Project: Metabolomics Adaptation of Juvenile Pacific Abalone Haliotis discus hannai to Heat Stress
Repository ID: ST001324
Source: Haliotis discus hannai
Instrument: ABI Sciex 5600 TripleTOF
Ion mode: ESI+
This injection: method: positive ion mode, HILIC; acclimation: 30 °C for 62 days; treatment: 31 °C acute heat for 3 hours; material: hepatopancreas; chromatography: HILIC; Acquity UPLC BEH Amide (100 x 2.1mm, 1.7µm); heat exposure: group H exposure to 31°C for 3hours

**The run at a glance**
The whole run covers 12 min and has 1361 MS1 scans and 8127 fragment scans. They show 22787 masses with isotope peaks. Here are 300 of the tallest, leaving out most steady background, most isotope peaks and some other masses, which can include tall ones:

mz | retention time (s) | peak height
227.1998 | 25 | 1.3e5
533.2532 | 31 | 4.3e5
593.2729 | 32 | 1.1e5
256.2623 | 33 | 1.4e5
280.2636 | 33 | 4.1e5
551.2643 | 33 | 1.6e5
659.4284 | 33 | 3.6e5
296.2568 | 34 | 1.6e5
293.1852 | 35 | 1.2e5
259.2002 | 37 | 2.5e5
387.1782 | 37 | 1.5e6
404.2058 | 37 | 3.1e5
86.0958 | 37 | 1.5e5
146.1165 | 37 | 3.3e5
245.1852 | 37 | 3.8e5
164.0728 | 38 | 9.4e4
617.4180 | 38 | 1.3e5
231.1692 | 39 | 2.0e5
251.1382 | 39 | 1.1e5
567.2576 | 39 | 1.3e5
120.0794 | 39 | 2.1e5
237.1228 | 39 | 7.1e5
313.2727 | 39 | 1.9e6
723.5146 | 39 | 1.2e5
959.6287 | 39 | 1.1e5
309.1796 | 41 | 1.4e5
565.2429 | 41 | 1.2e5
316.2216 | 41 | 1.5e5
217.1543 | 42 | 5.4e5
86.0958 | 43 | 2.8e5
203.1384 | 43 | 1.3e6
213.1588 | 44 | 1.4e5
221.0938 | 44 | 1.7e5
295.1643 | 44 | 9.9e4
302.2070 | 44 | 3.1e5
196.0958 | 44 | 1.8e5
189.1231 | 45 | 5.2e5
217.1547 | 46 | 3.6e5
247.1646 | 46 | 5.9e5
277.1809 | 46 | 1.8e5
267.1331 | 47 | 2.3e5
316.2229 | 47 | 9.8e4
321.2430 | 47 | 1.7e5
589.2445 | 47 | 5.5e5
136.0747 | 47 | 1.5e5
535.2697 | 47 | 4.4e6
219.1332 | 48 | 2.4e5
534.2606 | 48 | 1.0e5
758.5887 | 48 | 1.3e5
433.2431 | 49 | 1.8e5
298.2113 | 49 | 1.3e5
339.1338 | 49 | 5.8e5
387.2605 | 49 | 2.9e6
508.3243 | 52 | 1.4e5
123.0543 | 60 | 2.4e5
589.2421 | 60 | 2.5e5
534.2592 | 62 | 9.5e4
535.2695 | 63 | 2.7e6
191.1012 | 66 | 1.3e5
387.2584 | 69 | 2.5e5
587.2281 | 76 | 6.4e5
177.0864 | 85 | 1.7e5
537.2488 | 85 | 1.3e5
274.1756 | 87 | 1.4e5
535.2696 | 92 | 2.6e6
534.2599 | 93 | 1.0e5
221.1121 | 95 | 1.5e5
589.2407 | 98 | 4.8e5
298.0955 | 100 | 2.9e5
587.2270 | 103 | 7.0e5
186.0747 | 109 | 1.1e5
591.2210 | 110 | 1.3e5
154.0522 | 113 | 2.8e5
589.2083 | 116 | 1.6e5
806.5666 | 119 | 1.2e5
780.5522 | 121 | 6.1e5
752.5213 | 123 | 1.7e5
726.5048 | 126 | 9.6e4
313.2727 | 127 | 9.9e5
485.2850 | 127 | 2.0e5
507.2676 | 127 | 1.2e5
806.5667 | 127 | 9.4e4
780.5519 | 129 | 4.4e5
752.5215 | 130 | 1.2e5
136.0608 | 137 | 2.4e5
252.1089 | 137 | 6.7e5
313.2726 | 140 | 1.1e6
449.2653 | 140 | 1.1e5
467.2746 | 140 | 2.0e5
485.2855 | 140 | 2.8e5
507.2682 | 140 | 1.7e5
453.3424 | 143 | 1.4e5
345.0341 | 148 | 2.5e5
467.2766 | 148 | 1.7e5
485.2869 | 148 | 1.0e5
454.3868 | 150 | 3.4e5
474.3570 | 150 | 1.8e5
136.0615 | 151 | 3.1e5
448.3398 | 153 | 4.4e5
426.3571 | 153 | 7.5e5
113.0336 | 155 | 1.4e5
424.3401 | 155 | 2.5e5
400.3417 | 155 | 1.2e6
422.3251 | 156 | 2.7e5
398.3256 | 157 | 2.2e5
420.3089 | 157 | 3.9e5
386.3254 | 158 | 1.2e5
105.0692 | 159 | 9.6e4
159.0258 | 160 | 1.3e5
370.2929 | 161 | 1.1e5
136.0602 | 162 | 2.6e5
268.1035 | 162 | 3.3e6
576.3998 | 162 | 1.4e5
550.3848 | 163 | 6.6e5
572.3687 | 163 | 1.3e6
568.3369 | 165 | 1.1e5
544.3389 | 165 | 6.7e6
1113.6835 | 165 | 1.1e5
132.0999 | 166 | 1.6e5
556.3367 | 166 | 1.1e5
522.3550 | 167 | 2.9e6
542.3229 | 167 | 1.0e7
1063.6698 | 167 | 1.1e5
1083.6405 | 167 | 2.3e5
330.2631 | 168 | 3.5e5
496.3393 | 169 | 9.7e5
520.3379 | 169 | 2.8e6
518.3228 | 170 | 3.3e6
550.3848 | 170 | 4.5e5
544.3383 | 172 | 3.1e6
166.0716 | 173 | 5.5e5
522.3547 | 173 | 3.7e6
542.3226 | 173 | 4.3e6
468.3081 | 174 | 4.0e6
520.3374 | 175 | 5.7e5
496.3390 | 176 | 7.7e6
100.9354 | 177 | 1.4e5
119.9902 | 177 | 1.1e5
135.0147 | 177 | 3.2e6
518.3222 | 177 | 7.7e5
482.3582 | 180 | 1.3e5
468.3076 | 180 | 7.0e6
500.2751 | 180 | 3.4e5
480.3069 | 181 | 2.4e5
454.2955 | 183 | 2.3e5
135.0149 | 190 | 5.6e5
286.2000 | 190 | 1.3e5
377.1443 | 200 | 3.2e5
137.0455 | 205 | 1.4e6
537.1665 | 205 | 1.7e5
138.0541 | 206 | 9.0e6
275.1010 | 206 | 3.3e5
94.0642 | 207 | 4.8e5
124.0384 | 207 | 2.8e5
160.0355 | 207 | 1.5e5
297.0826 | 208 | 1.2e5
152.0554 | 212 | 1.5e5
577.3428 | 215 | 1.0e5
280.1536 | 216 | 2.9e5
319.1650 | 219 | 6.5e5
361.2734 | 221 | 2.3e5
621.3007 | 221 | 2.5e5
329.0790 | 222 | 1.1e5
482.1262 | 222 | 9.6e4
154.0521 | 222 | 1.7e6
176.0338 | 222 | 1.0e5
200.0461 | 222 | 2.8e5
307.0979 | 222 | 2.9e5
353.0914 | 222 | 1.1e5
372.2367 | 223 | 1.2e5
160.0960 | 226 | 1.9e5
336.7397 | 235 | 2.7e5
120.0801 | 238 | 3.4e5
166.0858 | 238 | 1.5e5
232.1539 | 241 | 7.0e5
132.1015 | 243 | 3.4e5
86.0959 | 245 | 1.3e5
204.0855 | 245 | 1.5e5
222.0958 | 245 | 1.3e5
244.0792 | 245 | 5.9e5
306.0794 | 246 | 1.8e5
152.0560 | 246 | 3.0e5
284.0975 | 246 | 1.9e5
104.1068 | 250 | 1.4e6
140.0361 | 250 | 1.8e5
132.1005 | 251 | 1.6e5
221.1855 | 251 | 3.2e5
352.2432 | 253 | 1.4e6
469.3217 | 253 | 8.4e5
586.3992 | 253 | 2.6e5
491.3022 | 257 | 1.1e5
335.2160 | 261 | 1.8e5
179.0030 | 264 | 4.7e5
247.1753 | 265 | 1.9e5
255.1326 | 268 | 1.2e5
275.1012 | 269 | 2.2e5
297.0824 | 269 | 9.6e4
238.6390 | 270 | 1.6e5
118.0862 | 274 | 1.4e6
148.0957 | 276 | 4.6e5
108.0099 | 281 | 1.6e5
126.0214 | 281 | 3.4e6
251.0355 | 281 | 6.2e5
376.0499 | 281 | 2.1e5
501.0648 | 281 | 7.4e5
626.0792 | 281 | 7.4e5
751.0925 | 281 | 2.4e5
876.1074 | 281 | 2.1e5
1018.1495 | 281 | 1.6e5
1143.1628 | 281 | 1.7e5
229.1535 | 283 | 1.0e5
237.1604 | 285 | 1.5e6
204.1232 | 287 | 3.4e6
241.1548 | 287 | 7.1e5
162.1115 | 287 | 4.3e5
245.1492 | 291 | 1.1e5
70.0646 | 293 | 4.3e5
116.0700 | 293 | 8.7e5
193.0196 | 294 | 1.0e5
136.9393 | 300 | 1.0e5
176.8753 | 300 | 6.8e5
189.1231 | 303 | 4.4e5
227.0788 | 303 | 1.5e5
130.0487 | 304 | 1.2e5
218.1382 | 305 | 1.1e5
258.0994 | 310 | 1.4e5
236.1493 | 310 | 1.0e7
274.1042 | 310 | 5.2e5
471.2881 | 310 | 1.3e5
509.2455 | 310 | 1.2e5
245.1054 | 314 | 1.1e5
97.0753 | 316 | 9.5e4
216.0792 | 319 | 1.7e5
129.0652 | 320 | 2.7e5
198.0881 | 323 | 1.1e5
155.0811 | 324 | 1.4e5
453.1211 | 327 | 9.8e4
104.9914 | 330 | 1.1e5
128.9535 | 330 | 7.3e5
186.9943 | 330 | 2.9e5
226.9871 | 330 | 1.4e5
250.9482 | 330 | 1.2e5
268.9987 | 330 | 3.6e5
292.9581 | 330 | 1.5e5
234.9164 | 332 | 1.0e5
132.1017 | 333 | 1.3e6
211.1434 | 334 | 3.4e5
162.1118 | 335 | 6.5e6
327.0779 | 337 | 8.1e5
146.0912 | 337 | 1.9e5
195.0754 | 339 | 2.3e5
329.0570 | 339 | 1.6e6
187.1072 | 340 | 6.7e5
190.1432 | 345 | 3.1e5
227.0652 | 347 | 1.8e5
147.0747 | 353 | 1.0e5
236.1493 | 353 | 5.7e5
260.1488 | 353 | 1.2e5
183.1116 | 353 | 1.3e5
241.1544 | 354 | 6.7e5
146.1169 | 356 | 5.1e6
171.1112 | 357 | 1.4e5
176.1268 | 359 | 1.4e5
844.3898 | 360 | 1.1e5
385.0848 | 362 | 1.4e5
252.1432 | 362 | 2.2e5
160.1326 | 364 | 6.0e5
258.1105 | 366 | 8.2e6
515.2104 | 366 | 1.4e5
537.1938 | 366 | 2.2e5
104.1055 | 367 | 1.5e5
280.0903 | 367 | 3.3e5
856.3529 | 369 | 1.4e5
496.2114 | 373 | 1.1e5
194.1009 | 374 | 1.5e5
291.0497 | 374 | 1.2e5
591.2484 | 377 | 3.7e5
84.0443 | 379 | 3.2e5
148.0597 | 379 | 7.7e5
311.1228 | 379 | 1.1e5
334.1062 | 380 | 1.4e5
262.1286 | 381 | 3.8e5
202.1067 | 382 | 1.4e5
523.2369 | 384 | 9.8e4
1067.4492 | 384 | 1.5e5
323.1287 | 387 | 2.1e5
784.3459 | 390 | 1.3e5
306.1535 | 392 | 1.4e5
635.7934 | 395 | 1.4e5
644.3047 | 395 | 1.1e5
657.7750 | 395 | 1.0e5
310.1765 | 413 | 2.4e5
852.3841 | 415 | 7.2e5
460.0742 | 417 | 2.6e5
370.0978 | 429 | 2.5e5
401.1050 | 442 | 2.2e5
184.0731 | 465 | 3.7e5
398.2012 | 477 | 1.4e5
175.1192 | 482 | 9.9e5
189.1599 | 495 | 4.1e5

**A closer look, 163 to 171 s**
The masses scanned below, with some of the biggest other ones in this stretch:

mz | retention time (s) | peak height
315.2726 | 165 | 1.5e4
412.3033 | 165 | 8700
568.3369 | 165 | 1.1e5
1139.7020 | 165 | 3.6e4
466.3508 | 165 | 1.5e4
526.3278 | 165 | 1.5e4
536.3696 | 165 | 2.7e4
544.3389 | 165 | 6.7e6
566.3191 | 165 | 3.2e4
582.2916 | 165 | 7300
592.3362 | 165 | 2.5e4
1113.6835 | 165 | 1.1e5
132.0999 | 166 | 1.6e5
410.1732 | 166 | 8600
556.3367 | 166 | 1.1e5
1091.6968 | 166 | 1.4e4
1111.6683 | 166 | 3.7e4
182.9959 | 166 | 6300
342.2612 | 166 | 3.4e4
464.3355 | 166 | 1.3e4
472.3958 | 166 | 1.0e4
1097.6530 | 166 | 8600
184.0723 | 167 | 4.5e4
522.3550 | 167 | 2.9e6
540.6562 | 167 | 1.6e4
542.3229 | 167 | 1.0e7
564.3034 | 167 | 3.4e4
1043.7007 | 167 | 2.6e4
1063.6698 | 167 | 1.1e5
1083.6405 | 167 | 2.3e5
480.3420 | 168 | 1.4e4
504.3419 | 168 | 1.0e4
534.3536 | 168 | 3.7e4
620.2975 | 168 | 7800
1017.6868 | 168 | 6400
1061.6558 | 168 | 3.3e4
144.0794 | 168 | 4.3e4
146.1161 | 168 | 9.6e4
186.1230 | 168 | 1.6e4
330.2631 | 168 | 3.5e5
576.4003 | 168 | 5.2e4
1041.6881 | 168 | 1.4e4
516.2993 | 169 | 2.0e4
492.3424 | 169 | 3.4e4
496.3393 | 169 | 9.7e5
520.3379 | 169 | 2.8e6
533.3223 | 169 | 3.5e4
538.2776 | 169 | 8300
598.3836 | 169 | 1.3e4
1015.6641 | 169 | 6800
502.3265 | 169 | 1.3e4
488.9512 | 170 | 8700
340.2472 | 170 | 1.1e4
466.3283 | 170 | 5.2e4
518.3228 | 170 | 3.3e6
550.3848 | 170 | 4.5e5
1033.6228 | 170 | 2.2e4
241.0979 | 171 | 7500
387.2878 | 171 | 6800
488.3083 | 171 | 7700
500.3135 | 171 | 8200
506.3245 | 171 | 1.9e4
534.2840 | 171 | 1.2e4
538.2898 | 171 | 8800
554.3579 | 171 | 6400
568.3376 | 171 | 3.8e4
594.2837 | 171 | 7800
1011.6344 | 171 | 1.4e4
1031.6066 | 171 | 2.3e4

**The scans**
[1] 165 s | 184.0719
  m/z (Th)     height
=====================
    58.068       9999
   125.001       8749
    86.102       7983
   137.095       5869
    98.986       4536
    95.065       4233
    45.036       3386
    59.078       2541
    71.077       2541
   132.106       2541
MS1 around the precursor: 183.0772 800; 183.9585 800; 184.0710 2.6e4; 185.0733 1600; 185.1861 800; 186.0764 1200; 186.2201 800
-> Best ion formula, uncertain: C5H15NO4P+. Possibly formed in the source. Much of the strong signal is not assigned to this ion.

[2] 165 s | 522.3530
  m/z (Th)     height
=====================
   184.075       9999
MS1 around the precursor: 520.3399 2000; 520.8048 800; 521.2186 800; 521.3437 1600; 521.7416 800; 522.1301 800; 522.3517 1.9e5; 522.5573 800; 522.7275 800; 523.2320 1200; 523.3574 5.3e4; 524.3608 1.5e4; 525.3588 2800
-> The ion is C26H53NO7P+. Confidence 1.00.
Fragment ions:
184.075 C5H15NO4P+

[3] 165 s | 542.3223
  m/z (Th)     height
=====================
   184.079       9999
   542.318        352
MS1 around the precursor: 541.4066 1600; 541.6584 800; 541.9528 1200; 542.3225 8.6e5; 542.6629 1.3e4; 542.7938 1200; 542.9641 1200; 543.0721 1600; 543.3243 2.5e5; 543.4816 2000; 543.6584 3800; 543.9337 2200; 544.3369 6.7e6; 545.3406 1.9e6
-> The ion is C26H50NNaO7P+. Confidence 0.97. Likely class: Glycerophospholipids. Another ion of the same compound would help confirm this.
Fragment ions:
184.079 C12H10NO+

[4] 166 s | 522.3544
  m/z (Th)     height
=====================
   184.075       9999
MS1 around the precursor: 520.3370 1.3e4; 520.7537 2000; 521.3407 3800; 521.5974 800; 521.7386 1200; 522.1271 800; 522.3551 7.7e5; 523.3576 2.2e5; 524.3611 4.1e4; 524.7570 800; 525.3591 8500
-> The ion is C26H53NO7P+. Confidence 1.00. Likely class: Glycerophospholipids.
Fragment ions:
184.075 C5H15NO4P+

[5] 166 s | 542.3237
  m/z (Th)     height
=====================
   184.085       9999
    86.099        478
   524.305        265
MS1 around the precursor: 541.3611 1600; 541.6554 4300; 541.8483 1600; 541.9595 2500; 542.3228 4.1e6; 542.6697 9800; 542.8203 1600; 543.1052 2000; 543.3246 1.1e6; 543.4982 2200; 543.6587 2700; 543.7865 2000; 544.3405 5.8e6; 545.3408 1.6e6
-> The ion is C26H50NNaO7P+. Another ion of the same compound would help confirm this.

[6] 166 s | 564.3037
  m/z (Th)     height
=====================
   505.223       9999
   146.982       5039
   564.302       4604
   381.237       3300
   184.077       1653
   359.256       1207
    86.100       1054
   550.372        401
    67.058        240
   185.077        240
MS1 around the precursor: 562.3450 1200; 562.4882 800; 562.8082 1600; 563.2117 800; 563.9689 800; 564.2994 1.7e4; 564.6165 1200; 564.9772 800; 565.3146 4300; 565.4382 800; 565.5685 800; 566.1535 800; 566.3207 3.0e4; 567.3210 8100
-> Comes out with scan 3, and together they fit one molecule, C26H50NO7P, as [M+Na]+ there and [M+2Na-H]+ here. Going by this scan only: The ion is C28H48NNaO7P+. Another ion of the same compound would help confirm this.

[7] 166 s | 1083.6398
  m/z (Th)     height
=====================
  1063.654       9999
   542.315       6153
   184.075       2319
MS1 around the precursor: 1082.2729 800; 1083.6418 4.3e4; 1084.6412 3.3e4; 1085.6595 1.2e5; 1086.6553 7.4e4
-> The ion is C56H97N2O14P2+. Another ion of the same compound would help confirm this.

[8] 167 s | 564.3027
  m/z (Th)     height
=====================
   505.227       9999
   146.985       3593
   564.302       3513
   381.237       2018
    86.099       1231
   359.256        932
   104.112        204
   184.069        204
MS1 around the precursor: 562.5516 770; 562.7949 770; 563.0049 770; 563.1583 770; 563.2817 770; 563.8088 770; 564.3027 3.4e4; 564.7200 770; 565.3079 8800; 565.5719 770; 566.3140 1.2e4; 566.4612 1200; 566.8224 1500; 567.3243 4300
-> Comes out with scan 3, and the two masses fit one molecule, C26H50NO7P, as [M+Na]+ there and [M+2Na-H]+ here. Without that clue: The ion is C28H48NNaO7P+. Another ion of the same compound would help confirm this.

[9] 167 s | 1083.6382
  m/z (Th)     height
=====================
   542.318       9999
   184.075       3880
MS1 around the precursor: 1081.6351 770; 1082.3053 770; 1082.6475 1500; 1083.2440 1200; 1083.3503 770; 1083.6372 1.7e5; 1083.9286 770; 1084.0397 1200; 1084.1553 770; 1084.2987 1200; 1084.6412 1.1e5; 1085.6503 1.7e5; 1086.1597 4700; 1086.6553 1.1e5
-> The ion is C56H97N2O14P2+. Another ion of the same compound would help confirm this.

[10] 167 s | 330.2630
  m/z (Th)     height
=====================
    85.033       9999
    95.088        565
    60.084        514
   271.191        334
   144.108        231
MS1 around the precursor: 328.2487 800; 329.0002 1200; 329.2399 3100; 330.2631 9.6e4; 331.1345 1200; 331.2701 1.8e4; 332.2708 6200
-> Best ion formula, uncertain: C18H36NO4+. The call may need more than this one scan. Much of the strong signal is not assigned to this ion.

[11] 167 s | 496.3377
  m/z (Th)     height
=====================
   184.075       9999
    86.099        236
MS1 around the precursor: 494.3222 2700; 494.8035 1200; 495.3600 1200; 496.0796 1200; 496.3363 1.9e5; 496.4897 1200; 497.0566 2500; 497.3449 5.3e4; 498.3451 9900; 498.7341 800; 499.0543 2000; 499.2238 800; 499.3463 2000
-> The ion is C24H51NO7P+. Confidence 1.00.
Fragment ions:
184.075 C5H15NO4P+

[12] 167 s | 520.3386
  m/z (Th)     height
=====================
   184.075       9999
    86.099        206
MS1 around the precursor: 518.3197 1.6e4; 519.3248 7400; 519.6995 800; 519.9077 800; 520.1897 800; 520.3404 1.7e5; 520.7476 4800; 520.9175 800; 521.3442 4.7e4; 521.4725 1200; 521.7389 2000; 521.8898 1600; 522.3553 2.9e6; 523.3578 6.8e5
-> Probably LPC 18:2, C26H50NO7P, as [M+H]+. Confidence 0.84.
Fragment ions:
184.075 C5H15NO4P+

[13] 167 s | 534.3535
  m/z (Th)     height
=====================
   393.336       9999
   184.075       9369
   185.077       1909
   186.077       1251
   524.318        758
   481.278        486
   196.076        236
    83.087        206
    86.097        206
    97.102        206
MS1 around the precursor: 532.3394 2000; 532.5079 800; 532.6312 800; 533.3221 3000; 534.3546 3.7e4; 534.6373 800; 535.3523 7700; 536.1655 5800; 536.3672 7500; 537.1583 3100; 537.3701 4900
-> The ion is C27H53NO7P+. Confidence 0.98.
Fragment ions:
184.075 C5H15NO4P+
393.336 C25H45O3+

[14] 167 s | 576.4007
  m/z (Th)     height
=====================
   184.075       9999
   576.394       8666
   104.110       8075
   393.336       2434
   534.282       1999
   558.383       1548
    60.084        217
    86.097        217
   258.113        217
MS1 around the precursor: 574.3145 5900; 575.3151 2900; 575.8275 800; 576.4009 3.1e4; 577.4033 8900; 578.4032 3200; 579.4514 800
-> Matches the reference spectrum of LPC 22:2: C30H58NO7P, ion [M+H]+.
Fragment ions:
184.075 C5H15NO4P+
393.336 C25H45O3+

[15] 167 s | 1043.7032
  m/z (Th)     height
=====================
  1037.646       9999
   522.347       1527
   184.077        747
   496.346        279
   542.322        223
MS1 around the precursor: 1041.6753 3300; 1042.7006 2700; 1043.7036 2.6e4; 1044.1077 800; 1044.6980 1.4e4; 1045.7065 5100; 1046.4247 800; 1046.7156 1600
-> Best ion formula, uncertain: C52H105N2O14P2+. Another ion of the same compound would help confirm this.

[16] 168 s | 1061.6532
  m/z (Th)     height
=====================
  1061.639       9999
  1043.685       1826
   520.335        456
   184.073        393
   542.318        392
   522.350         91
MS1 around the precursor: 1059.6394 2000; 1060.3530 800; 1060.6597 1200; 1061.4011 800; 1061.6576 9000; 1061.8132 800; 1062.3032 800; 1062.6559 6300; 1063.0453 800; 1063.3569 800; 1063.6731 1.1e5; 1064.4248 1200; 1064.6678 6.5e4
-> Comes out with scan 12, and together they fit one molecule, C26H50NO7P, as [M+H]+ there and [2M+Na]+ here. So this ion is probably C52H100N2NaO14P2+.

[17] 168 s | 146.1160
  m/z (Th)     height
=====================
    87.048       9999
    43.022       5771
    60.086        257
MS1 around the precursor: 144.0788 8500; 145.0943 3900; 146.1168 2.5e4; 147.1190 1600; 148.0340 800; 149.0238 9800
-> The ion is C7H16NO2+. Much of the strong signal is not assigned to this ion.

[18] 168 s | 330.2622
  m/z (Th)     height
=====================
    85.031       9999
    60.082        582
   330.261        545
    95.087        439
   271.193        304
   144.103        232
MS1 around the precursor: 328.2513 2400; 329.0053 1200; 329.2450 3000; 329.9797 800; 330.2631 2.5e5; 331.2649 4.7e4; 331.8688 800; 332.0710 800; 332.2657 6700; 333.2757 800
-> Best ion formula, uncertain: C18H36NO4+. The call may need more than this one scan. Much of the strong signal is not assigned to this ion.

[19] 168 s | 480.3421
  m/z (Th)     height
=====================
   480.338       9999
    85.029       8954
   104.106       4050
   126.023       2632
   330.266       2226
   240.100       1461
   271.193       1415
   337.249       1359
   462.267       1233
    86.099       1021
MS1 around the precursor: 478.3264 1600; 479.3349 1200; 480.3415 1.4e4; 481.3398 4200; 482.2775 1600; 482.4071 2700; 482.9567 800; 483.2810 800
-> Low-mass fragments fit 86.099 C5H12N+. No confident formula. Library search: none.

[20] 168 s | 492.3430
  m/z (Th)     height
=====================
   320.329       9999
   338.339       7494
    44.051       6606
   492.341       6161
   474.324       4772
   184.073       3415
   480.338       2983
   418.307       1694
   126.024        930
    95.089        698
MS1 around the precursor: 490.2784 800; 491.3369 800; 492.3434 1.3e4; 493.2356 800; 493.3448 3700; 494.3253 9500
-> Low-mass fragments fit 44.051 C2H6N+. No confident formula. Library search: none.

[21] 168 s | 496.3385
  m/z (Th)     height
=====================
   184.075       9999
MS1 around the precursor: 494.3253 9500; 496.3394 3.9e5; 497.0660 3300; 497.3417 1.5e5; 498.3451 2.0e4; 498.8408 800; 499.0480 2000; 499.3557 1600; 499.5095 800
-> The ion is C24H51NO7P+. Confidence 0.99.
Fragment ions:
184.075 C5H15NO4P+

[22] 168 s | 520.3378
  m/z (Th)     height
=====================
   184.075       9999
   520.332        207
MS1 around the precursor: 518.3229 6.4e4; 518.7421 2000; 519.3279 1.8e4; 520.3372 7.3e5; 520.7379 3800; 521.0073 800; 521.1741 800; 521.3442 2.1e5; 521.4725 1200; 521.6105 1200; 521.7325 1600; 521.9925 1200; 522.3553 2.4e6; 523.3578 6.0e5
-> Probably LPC 18:2, C26H50NO7P, as [M+H]+. Confidence 0.84.
Fragment ions:
184.075 C5H15NO4P+

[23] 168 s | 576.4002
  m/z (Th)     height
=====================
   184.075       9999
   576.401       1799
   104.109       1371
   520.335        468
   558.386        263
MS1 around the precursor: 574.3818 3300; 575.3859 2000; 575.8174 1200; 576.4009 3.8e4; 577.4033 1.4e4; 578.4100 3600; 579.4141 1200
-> lysophosphatidylcholine; LPC 22:2; C30H58NO7P; [M+H]+.
Fragment ions:
104.109 C5H14NO+
184.075 C5H15NO4P+
576.401 C30H59NO7P+ precursor

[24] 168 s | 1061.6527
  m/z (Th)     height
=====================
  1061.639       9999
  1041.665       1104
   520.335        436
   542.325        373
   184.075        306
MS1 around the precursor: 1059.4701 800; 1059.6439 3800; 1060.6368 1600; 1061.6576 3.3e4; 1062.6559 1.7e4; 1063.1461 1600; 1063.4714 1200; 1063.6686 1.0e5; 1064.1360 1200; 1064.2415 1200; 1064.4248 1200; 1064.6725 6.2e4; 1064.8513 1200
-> Elutes with scan 12, and together they fit one molecule, C26H50NO7P, as [M+H]+ there and [2M+Na]+ here. That would make the ion C52H100N2NaO14P2+.

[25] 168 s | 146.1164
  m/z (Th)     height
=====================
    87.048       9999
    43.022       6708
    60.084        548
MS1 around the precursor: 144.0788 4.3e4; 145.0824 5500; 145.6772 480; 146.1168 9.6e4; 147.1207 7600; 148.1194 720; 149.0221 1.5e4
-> The ion is C7H16NO2+. Much of the strong signal is not assigned to this ion.

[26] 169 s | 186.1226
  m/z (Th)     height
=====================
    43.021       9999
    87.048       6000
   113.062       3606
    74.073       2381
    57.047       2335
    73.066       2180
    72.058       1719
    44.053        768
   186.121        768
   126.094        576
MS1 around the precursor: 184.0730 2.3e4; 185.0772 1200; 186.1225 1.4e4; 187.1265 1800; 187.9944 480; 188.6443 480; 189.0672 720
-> Low-mass fragments fit 74.073 C2H8N3+. No confident formula. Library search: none.

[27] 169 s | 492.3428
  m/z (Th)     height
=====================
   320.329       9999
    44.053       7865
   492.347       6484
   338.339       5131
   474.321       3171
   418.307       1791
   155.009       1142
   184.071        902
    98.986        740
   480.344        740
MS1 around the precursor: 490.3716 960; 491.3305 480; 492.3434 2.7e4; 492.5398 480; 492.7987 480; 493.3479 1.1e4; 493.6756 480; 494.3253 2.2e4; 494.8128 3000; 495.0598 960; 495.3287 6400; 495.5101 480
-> Best ion formula, uncertain: C25H51NO6P+.

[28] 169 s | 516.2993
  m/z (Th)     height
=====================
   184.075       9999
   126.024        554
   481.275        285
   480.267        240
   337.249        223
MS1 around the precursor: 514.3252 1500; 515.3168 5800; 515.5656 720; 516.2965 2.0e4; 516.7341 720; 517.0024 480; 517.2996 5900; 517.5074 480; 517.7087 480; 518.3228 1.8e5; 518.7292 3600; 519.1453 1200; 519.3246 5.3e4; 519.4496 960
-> Candidate ion formulas, none certain: C24H48NNaO7P+, score 0.38. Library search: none.

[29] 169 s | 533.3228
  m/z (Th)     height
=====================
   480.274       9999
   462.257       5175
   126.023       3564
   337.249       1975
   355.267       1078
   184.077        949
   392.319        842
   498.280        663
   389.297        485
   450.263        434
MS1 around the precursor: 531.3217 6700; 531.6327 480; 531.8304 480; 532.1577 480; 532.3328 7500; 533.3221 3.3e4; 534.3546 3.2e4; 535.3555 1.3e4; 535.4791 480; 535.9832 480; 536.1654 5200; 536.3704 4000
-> The ion is C26H49N2O7S+. Confidence 0.92.
Fragment ions:
126.023 C2H8NO3S+
184.077 C12H10NO+
462.257 C22H40NO7S+ loss of C4H9N

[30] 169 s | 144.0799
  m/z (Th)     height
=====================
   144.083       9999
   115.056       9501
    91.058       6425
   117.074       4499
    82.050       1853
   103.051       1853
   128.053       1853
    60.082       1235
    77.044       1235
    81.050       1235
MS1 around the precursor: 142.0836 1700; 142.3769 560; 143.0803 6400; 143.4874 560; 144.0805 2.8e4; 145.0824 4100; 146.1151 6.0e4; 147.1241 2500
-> Best ion formula, uncertain: C10H10N+.

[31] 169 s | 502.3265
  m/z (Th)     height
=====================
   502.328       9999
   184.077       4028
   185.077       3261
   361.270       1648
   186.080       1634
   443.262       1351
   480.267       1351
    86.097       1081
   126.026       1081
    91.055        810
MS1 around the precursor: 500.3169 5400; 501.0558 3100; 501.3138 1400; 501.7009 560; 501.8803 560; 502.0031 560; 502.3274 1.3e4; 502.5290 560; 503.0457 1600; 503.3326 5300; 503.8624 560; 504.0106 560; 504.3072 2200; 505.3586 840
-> Best ion formula, uncertain: C26H49NO6P+. Confidence 0.59.
Fragment ions:
86.097 C5H12N+
91.055 C7H7+
184.077 C12H10NO+
443.262 C23H40O6P+ loss of C3H9N
502.328 C26H49NO6P+ precursor

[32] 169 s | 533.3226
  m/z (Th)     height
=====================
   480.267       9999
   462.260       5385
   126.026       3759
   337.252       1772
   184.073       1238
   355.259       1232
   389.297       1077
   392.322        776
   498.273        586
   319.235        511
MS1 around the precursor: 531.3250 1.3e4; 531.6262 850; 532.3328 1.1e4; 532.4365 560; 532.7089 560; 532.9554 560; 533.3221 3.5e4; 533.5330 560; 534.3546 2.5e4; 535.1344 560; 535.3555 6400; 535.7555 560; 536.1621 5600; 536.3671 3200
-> The ion is C26H49N2O7S+.

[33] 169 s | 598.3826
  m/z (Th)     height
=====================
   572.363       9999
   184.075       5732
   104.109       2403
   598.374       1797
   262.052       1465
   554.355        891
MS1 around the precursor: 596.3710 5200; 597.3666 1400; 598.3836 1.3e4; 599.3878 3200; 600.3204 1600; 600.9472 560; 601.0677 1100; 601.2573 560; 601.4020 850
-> Comes out with scan 14, and together they fit one molecule, C30H58NO7P, as [M+H]+ there and [M+Na]+ here. That would make the ion C30H58NNaO7P+.

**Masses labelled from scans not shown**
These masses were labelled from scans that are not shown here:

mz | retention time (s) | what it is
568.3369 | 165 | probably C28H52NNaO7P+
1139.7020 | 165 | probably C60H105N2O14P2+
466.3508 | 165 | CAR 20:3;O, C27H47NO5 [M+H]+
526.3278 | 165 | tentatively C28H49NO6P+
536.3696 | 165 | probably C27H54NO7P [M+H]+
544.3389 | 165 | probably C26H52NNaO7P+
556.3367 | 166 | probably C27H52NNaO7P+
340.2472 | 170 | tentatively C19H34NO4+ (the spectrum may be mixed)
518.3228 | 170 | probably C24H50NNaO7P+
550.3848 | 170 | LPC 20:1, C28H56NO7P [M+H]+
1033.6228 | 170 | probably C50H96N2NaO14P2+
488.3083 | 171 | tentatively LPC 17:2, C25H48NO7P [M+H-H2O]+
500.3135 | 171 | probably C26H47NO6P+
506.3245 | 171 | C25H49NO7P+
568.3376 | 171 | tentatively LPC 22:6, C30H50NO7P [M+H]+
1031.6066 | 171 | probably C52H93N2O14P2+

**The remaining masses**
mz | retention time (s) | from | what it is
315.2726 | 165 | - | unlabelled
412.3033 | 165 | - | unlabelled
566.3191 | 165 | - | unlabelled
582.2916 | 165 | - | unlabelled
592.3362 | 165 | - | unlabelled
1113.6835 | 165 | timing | probably [2M+Na]+ of the molecule that gives 568.3369 (C28H52NO7P)
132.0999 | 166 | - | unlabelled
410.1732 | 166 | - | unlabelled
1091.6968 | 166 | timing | probably [2M+H]+ of the molecule that gives 568.3369 (C28H52NO7P)
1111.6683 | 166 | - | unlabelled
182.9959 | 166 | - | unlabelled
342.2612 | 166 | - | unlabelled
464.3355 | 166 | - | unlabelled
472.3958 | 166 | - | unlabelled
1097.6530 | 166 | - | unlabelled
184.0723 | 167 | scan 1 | tentatively C5H15NO4P+ (the spectrum may be mixed)
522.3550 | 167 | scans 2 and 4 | C26H53NO7P+
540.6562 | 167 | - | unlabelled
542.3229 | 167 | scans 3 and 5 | probably C26H50NNaO7P+
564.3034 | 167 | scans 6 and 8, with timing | probably C28H48NNaO7P+, though it may just be [M+2Na-H]+ of the molecule that gives 542.3229 (C26H50NO7P)
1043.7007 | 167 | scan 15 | tentatively C52H105N2O14P2+
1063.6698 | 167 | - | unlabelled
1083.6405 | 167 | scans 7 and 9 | probably C56H97N2O14P2+
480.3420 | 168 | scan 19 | unlabelled
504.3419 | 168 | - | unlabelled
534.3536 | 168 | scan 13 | C27H53NO7P+
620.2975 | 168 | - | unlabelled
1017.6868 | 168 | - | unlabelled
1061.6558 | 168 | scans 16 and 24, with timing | probably [2M+Na]+ of the molecule that gives 520.3379 (likely LPC 18:2)
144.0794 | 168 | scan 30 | tentatively C10H10N+
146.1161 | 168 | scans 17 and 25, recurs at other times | probably C7H16NO2+ (the spectrum may be mixed) (perhaps background, or a peak's tail)
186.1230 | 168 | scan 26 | unlabelled
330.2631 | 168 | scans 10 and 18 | tentatively C18H36NO4+ (the spectrum may be mixed)
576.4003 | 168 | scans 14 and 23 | putatively LPC 22:2, C30H58NO7P [M+H]+
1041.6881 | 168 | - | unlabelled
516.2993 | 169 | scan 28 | unlabelled
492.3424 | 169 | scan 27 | tentatively C25H51NO6P+
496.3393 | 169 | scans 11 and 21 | C24H51NO7P+
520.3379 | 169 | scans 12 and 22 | likely LPC 18:2, C26H50NO7P [M+H]+
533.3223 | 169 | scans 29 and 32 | C26H49N2O7S+
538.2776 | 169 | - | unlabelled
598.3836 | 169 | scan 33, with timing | probably [M+Na]+ of the molecule that gives 576.4003 (putatively LPC 22:2)
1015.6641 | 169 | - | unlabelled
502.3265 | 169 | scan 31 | tentatively C26H49NO6P+
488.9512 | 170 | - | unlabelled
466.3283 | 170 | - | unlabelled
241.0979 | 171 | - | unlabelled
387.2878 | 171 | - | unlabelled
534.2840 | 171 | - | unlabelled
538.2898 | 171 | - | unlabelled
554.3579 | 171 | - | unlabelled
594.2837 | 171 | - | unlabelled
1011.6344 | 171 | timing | probably [2M+H]+ of the molecule that gives 488.3083 (tentatively LPC 17:2)

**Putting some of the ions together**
- At 165 s, 3 masses probably come from one molecule, C28H52NO7P: 568.3369 [M+Na]+, 1091.6968 [2M+H]+ and 1113.6835 [2M+Na]+.
- At 168 s, 2 masses probably come from one molecule, putatively LPC 22:2 (C30H58NO7P): 576.4003 [M+H]+ and 598.3836 [M+Na]+.
- At 169 s, 2 masses probably come from one molecule, likely LPC 18:2 (C26H50NO7P): 520.3379 [M+H]+ and 1061.6558 [2M+Na]+.
- At 171 s, 2 masses probably come from one molecule, tentatively LPC 17:2 (C25H48NO7P): 488.3083 [M+H-H2O]+ and 1011.6344 [2M+H]+.